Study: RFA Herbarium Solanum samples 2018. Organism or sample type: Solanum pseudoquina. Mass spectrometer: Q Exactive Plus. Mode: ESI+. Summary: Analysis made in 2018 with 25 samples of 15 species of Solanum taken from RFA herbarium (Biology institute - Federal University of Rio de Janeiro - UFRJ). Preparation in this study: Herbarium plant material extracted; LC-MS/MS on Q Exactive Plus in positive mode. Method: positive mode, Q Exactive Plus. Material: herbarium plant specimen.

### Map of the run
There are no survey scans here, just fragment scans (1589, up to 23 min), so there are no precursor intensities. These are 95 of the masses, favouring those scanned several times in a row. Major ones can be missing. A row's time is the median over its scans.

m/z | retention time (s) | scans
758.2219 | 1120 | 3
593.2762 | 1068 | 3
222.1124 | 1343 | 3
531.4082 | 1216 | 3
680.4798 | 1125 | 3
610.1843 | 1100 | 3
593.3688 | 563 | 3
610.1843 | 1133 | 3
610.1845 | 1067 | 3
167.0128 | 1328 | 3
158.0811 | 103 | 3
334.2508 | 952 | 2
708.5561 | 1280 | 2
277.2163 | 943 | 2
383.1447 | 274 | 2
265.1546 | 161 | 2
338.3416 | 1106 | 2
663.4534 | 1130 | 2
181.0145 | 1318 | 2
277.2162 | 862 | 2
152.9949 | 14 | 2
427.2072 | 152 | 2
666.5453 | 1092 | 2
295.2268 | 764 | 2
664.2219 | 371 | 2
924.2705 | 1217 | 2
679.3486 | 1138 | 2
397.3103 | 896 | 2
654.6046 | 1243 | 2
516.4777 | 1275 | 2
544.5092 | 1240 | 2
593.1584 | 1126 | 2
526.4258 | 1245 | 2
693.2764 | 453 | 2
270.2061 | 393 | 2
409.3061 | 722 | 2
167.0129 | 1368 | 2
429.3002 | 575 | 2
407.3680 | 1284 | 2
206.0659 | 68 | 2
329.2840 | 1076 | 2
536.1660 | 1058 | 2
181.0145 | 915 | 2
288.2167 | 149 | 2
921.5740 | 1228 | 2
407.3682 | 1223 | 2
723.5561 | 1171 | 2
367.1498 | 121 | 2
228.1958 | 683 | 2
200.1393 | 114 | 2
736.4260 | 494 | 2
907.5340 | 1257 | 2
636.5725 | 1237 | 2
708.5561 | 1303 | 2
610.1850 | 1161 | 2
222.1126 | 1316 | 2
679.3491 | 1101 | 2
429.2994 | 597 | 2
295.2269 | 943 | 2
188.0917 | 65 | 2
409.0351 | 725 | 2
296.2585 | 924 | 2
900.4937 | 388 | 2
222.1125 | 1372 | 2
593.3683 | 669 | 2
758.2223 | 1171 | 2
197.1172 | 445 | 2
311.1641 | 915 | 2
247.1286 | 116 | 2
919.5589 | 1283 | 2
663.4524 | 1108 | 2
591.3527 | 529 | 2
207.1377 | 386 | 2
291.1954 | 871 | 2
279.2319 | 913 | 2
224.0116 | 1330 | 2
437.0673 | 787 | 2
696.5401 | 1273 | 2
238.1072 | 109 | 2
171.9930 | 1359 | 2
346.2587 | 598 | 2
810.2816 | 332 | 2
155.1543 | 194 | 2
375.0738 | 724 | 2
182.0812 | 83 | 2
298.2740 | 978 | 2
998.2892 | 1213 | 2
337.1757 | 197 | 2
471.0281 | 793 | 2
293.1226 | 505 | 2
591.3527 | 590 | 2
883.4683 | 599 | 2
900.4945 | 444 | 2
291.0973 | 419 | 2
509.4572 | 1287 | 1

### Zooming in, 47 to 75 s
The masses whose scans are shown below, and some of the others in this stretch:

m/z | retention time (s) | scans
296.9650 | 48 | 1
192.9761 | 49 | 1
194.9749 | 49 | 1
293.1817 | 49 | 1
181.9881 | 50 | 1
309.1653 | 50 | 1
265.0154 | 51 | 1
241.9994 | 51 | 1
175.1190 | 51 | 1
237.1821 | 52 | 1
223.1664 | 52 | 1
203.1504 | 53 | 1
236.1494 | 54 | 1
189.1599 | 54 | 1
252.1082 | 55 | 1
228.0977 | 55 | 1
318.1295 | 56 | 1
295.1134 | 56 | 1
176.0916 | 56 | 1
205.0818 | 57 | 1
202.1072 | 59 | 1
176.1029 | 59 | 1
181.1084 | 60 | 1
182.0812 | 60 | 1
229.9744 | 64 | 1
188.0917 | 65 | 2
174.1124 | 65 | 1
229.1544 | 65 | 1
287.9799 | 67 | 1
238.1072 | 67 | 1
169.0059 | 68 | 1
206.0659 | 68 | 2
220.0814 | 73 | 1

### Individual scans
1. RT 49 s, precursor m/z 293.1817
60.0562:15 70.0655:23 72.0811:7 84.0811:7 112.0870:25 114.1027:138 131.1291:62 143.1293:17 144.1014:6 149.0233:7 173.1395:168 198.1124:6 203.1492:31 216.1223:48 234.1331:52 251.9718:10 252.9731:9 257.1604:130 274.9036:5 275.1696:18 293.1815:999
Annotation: Ion C11H25N4O5+, likely [M+H]+ of C11H24N4O5; structure open. Likely class: Organooxygen compounds.
Peak formulas, by exact mass:
293.1815 C11H25N4O5+ (precursor)
257.1604 C11H21N4O3+ loss of 2 H2O
234.1331 C10H20NO5+ loss of CH5N3
216.1223 C10H18NO4+ loss of CH7N3O
173.1395 C7H17N4O+
149.0233 C8H5O3+
143.1293 C6H15N4+
131.1291 C5H15N4+
114.1027 C5H12N3+
112.0870 C5H10N3+
84.0811 C5H10N+
72.0811 C4H10N+
70.0655 C4H8N+
Candidates for C11H24N4O5 [M+H]+, with the chance of each:
NC(N)=NCCCCNCC(=O)C(O)C(O)C(O)CO (in silico) 10%
NC(N)=NCCCCNC(C=O)C(O)C(O)C(O)CO (in silico) 5%
NC(N)=NCCCCNCC1(O)OCC(O)C(O)C1O (in silico) 3%
none of these 82%

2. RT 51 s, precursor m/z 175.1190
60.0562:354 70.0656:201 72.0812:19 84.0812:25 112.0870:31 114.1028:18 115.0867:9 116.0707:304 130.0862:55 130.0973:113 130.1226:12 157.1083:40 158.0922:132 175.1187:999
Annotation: Arginine, C6H14N4O2, [M+H]+, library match (level 2). SMILES N=C(N)NCCCC(N)C(=O)O Stereochemistry is not determined. Belongs to Carboxylic acids and derivatives.
Peak formulas, by exact mass:
175.1187 C6H15N4O2+ (precursor)
158.0922 C6H12N3O2+ loss of NH3
157.1083 C6H13N4O+ loss of H2O
130.0973 C5H12N3O+ loss of CH3NO
116.0707 C5H10NO2+ loss of CH5N3
115.0867 C5H11N2O+ loss of CH4N2O
114.1028 C5H12N3+ loss of CH3NO2
112.0870 C5H10N3+ loss of CH5NO2
72.0812 C4H10N+
70.0656 C4H8N+

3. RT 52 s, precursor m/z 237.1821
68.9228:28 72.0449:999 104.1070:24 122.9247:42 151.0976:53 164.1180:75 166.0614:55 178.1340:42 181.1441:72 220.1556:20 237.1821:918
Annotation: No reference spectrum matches. Formula: undetermined. Fragments with one fitting formula: 164.1180 C9H14N3+, 151.0976 C7H11N4+.

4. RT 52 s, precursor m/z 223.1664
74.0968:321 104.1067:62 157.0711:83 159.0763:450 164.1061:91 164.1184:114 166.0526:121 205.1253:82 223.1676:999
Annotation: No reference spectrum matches. Formula: undetermined. Fragments with one fitting formula: 164.1184 C9H14N3+, 104.1067 C5H14NO+, 74.0968 C4H12N+.

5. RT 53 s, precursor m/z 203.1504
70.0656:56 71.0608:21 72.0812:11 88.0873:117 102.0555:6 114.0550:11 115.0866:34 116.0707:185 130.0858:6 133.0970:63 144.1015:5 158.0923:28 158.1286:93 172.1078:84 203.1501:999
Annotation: Level 2: Symmetric dimethylarginine | C8H18N4O2 | [M+H]+ | CN=C(NC)NCCCC(N)C(=O)O Ambiguous: N,N-dimethylarginine (CN(C)C(=N)NCCCC(N)C(=O)O) fits too. Class: Organic acids and derivatives > Carboxylic acids and derivatives.
Peak formulas, by exact mass:
203.1501 C8H19N4O2+ (precursor)
172.1078 C7H14N3O2+ loss of CH5N
158.1286 C7H16N3O+ loss of CH3NO
133.0970 C5H13N2O2+ loss of C3H6N2
116.0707 C5H10NO2+ loss of C3H9N3
115.0866 C5H11N2O+ loss of C3H8N2O
88.0873 C3H10N3+
72.0812 C4H10N+
71.0608 C3H7N2+
70.0656 C4H8N+

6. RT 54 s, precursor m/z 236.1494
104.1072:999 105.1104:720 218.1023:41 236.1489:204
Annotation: Tentative composition C10H22NO5+.
Peak formulas, by exact mass:
236.1489 C10H22NO5+ (precursor)
104.1072 C5H14NO+

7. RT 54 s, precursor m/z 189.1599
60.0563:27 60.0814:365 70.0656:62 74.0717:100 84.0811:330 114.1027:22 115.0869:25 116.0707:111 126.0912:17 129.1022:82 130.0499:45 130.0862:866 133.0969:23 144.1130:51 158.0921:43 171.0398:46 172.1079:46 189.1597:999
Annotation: Ion formula C9H21N2O2+; adduct and structure open. Likely class: Carboxylic acids and derivatives.
Peak formulas, by exact mass:
189.1597 C9H21N2O2+ (precursor)
130.0862 C6H12NO2+ loss of C3H9N
129.1022 C6H13N2O+ loss of C3H8O
116.0707 C5H10NO2+ loss of C4H11N
84.0811 C5H10N+
70.0656 C4H8N+
60.0814 C3H10N+

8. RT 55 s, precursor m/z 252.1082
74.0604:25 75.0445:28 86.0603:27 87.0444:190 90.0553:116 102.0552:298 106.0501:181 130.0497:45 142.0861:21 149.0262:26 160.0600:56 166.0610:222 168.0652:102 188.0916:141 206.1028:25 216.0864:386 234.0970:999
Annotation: Ion C9H18NO7+, likely [M+H]+ of C9H17NO7; structure open. Likely class: Carboxylic acids and derivatives.
Peak formulas, by exact mass:
234.0970 C9H16NO6+ loss of H2O
216.0864 C9H14NO5+ loss of 2 H2O
188.0916 C8H14NO4+ loss of CH2O2 + H2O
168.0652 C8H10NO3+
160.0600 C6H10NO4+ loss of C3H8O3
130.0497 C5H8NO3+
106.0501 C3H8NO3+
102.0552 C4H8NO2+
90.0553 C3H8NO2+
87.0444 C4H7O2+
Candidates for C9H17NO7 [M+H]+, with the chance of each:
N-(1-Deoxy-1-fructosyl)alanine, CC(NCC1(O)OC(CO)C(O)C1O)C(=O)O 21%
N-(1-deoxy-fructopyranos-1-yl)-alanine betaine, CC(NCC1(O)OCC(O)C(O)C1O)C(=O)O 16%
CC(NC(C=O)C(O)C(O)C(O)CO)C(=O)O 14%
CC(NCC(=O)C(O)C(O)C(O)CO)C(=O)O 4%
none of these 45%

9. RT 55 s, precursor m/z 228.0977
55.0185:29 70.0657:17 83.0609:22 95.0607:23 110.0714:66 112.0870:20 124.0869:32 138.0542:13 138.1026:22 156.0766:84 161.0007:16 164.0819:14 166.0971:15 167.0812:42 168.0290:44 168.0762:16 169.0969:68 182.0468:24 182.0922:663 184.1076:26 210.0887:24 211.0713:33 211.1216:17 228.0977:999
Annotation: Ion C9H14N3O4+, likely [M+H]+ of C9H13N3O4; structure open. Likely class: Carboxylic acids and derivatives.
Peak formulas, by exact mass:
228.0977 C9H14N3O4+ (precursor)
211.0713 C9H11N2O4+ loss of NH3
182.0922 C8H12N3O2+ loss of CH2O2
169.0969 C8H13N2O2+ loss of CHNO2
168.0290 C7H6NO4+ loss of C2H8N2
167.0812 C8H11N2O2+ loss of CH3NO2
156.0766 C6H10N3O2+ loss of C3H4O2
124.0869 C6H10N3+
110.0714 C5H8N3+
55.0185 C3H3O+
Candidates for C9H13N3O4 [M+H]+, with the chance of each:
O=C(O)CCNC(Cc1cnc[nH]1)C(=O)O (in silico) 22%
O=C(O)CC(NCCc1c[nH]cn1)C(=O)O 4%
none of these 74%

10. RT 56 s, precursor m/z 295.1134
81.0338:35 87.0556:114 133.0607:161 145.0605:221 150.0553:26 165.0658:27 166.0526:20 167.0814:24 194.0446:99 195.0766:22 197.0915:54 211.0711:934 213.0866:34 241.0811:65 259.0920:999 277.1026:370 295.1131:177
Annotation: Ion C10H19N2O8+, likely [M+H]+ of C10H18N2O8; structure open. Likely class: Carboxylic acids and derivatives.
Peak formulas, by exact mass:
295.1131 C10H19N2O8+ (precursor)
277.1026 C10H17N2O7+ loss of H2O
259.0920 C10H15N2O6+ loss of 2 H2O
241.0811 C10H13N2O5+ loss of 3 H2O
211.0711 C9H11N2O4+
197.0915 C9H13N2O3+
194.0446 C9H8NO4+
145.0605 C5H9N2O3+
133.0607 C4H9N2O3+
87.0556 C3H7N2O+
Candidates for C10H18N2O8 [M+H]+, with the chance of each:
Fructose-asparagine, NC(=O)CC(NCC(=O)C(O)C(O)C(O)CO)C(=O)O 31%
NC(=O)CC(NCC1(O)OCC(O)C(O)C1O)C(=O)O 4%
NC(=O)CC(NC(C=O)C(O)C(O)C(O)CO)C(=O)O (in silico) 4%
none of these 61%

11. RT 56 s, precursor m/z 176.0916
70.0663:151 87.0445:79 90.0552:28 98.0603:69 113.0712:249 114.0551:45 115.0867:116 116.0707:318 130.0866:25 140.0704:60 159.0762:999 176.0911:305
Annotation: Ion C7H14NO4+, likely [M+H]+ of C7H13NO4; structure open. Much of the strong signal is not assigned to this ion.

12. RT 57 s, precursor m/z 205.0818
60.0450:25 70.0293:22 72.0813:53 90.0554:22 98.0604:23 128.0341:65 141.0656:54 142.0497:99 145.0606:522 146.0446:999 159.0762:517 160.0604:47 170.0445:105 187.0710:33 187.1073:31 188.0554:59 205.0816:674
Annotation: Ion C7H13N2O5+, likely [M+H]+ of C7H12N2O5; structure open. Likely class: Carboxylic acids and derivatives.
Peak formulas, by exact mass:
205.0816 C7H13N2O5+ (precursor)
188.0554 C7H10NO5+ loss of NH3
170.0445 C7H8NO4+ loss of H2O + NH3
160.0604 C6H10NO4+ loss of CH3NO
159.0762 C6H11N2O3+ loss of CH2O2
146.0446 C5H8NO4+ loss of C2H5NO
145.0606 C5H9N2O3+ loss of C2H4O2
142.0497 C6H8NO3+ loss of CH5NO2
141.0656 C6H9N2O2+ loss of CH2O2 + H2O
128.0341 C5H6NO3+ loss of C2H7NO2
72.0813 C4H10N+
Candidates for C7H12N2O5 [M+H]+, with the chance of each:
4-amino-2-(2-carboxyethylamino)-4-oxobutanoic acid, NC(=O)CC(NCCC(=O)O)C(=O)O 45%
NC(=O)CCNC(CC(=O)O)C(=O)O (in silico) 6%
CC(NC(CC(N)=O)C(=O)O)C(=O)O 6%
none of these 43%

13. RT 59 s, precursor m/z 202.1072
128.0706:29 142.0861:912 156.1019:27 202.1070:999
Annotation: Ion C9H16NO4+, likely [M+H]+ of C9H15NO4; structure open.
Peak formulas, by exact mass:
202.1070 C9H16NO4+ (precursor)
142.0861 C7H12NO2+ loss of C2H4O2

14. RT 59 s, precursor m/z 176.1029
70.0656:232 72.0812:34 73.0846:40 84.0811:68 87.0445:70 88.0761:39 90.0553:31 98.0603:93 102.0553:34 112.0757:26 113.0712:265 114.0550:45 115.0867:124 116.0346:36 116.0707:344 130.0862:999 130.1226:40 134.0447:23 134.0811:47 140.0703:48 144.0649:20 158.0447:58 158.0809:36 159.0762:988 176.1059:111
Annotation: Likely Citrulline, NC(=O)NCCCC(N)C(=O)O (C6H13N3O3, [M+H]+). Likely class: Carboxylic acids and derivatives.
Peak formulas, by exact mass:
159.0762 C6H11N2O3+ loss of NH3
134.0811 C5H12NO3+ loss of CH2N2
116.0707 C5H10NO2+ loss of CH4N2O
115.0867 C5H11N2O+ loss of CH3NO2
114.0550 C5H8NO2+ loss of CH6N2O
113.0712 C5H9N2O+ loss of CH5NO2
98.0603 C5H8NO+ loss of CH6N2O2
87.0445 C4H7O2+ loss of C2H7N3O
84.0811 C5H10N+ loss of CH4N2O3
70.0656 C4H8N+
Candidates for C6H13N3O3 [M+H]+, with the chance of each:
Citrulline, NC(=O)NCCCC(N)C(=O)O 81%
none of these 19%

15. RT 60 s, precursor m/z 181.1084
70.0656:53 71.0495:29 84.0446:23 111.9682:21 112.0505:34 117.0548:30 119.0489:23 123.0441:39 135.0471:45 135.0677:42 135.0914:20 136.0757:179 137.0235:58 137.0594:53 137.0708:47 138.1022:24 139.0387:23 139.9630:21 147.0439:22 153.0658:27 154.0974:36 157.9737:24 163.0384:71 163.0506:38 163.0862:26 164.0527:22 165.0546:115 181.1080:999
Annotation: Tentative composition C8H13N4O+.

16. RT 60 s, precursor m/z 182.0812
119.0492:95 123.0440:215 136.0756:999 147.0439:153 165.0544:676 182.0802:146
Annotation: C9H11NO3, seen as [M+H]+. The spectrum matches Tyrosine, NC(Cc1ccc(O)cc1)C(=O)O (MSI level 2). Isomers are not excluded. Belongs to Carboxylic acids and derivatives.
Peak formulas, by exact mass:
182.0802 C9H12NO3+ (precursor)
165.0544 C9H9O3+ loss of NH3
147.0439 C9H7O2+ loss of H2O + NH3
136.0756 C8H10NO+ loss of CH2O2
123.0440 C7H7O2+ loss of C2H5NO
119.0492 C8H7O+ loss of CH5NO2

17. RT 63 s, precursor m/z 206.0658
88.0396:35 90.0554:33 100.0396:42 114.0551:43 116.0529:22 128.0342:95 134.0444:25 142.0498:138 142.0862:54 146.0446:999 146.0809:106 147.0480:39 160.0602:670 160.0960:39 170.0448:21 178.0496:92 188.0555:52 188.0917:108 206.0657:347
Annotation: Ion C7H12NO6+, likely [M+H]+ of C7H11NO6; structure open. Likely class: Carboxylic acids and derivatives.
Peak formulas, by exact mass:
206.0657 C7H12NO6+ (precursor)
188.0555 C7H10NO5+ loss of H2O
160.0602 C6H10NO4+ loss of CH2O2
146.0446 C5H8NO4+ loss of C2H4O2
142.0498 C6H8NO3+ loss of CH2O2 + H2O
128.0342 C5H6NO3+ loss of C2H6O3
114.0551 C5H8NO2+ loss of C2H4O4
100.0396 C4H6NO2+

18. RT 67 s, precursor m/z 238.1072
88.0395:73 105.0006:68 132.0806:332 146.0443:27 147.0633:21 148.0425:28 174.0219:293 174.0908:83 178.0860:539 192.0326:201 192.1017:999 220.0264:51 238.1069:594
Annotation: Ion C12H16NO4+, likely [M+H]+ of C12H15NO4; structure open. Likely class: Carboxylic acids and derivatives.
Peak formulas, by exact mass:
238.1069 C12H16NO4+ (precursor)
192.1017 C11H14NO2+ loss of CH2O2
178.0860 C10H12NO2+ loss of C2H4O2
174.0908 C11H12NO+ loss of CH2O2 + H2O
132.0806 C9H10N+
88.0395 C3H6NO2+
Candidates for C12H15NO4 [M+H]+, with the chance of each:
2-(2-carboxyethylamino)-3-phenylpropanoic acid, O=C(O)CCNC(Cc1ccccc1)C(=O)O (in silico) 22%
none of these 78%

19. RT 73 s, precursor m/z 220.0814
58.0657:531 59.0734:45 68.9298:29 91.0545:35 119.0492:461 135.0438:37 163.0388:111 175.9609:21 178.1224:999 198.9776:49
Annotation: Tentative composition C8H14NO6+. Another ion of the same compound would help confirm this. Much of the strong signal is not assigned to this ion.

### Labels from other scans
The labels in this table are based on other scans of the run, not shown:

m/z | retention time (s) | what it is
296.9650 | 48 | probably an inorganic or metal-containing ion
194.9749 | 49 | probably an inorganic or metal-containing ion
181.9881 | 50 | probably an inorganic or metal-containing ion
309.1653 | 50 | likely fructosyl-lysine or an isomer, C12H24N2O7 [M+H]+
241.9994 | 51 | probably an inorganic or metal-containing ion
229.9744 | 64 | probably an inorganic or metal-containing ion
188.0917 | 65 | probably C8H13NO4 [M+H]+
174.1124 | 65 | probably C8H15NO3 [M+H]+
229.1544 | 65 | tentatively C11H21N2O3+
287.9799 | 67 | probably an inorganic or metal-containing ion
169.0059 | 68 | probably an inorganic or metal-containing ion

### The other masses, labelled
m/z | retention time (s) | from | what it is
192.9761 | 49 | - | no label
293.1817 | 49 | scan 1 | probably C11H24N4O5 [M+H]+
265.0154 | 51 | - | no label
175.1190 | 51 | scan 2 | putatively Arginine, C6H14N4O2 [M+H]+
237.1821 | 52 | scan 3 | no label
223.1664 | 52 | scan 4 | no label
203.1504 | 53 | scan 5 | putatively Symmetric dimethylarginine or an isomer, C8H18N4O2 [M+H]+
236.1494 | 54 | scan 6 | tentatively C10H22NO5+
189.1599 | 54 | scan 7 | C9H21N2O2+
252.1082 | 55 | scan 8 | probably C9H17NO7 [M+H]+
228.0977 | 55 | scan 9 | probably C9H13N3O4 [M+H]+
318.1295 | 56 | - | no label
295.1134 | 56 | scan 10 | probably C10H18N2O8 [M+H]+
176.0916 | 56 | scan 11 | probably C7H13NO4 [M+H]+ (the spectrum may be mixed)
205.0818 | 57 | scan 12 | probably C7H12N2O5 [M+H]+
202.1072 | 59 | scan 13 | probably C9H15NO4 [M+H]+
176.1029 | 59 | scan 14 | likely Citrulline, C6H13N3O3 [M+H]+
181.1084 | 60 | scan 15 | tentatively C8H13N4O+
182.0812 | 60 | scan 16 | putatively Tyrosine, C9H11NO3 [M+H]+
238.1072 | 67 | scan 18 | probably C12H15NO4 [M+H]+
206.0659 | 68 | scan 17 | probably C7H11NO6 [M+H]+
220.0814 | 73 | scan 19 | tentatively C8H14NO6+ (the spectrum may be mixed)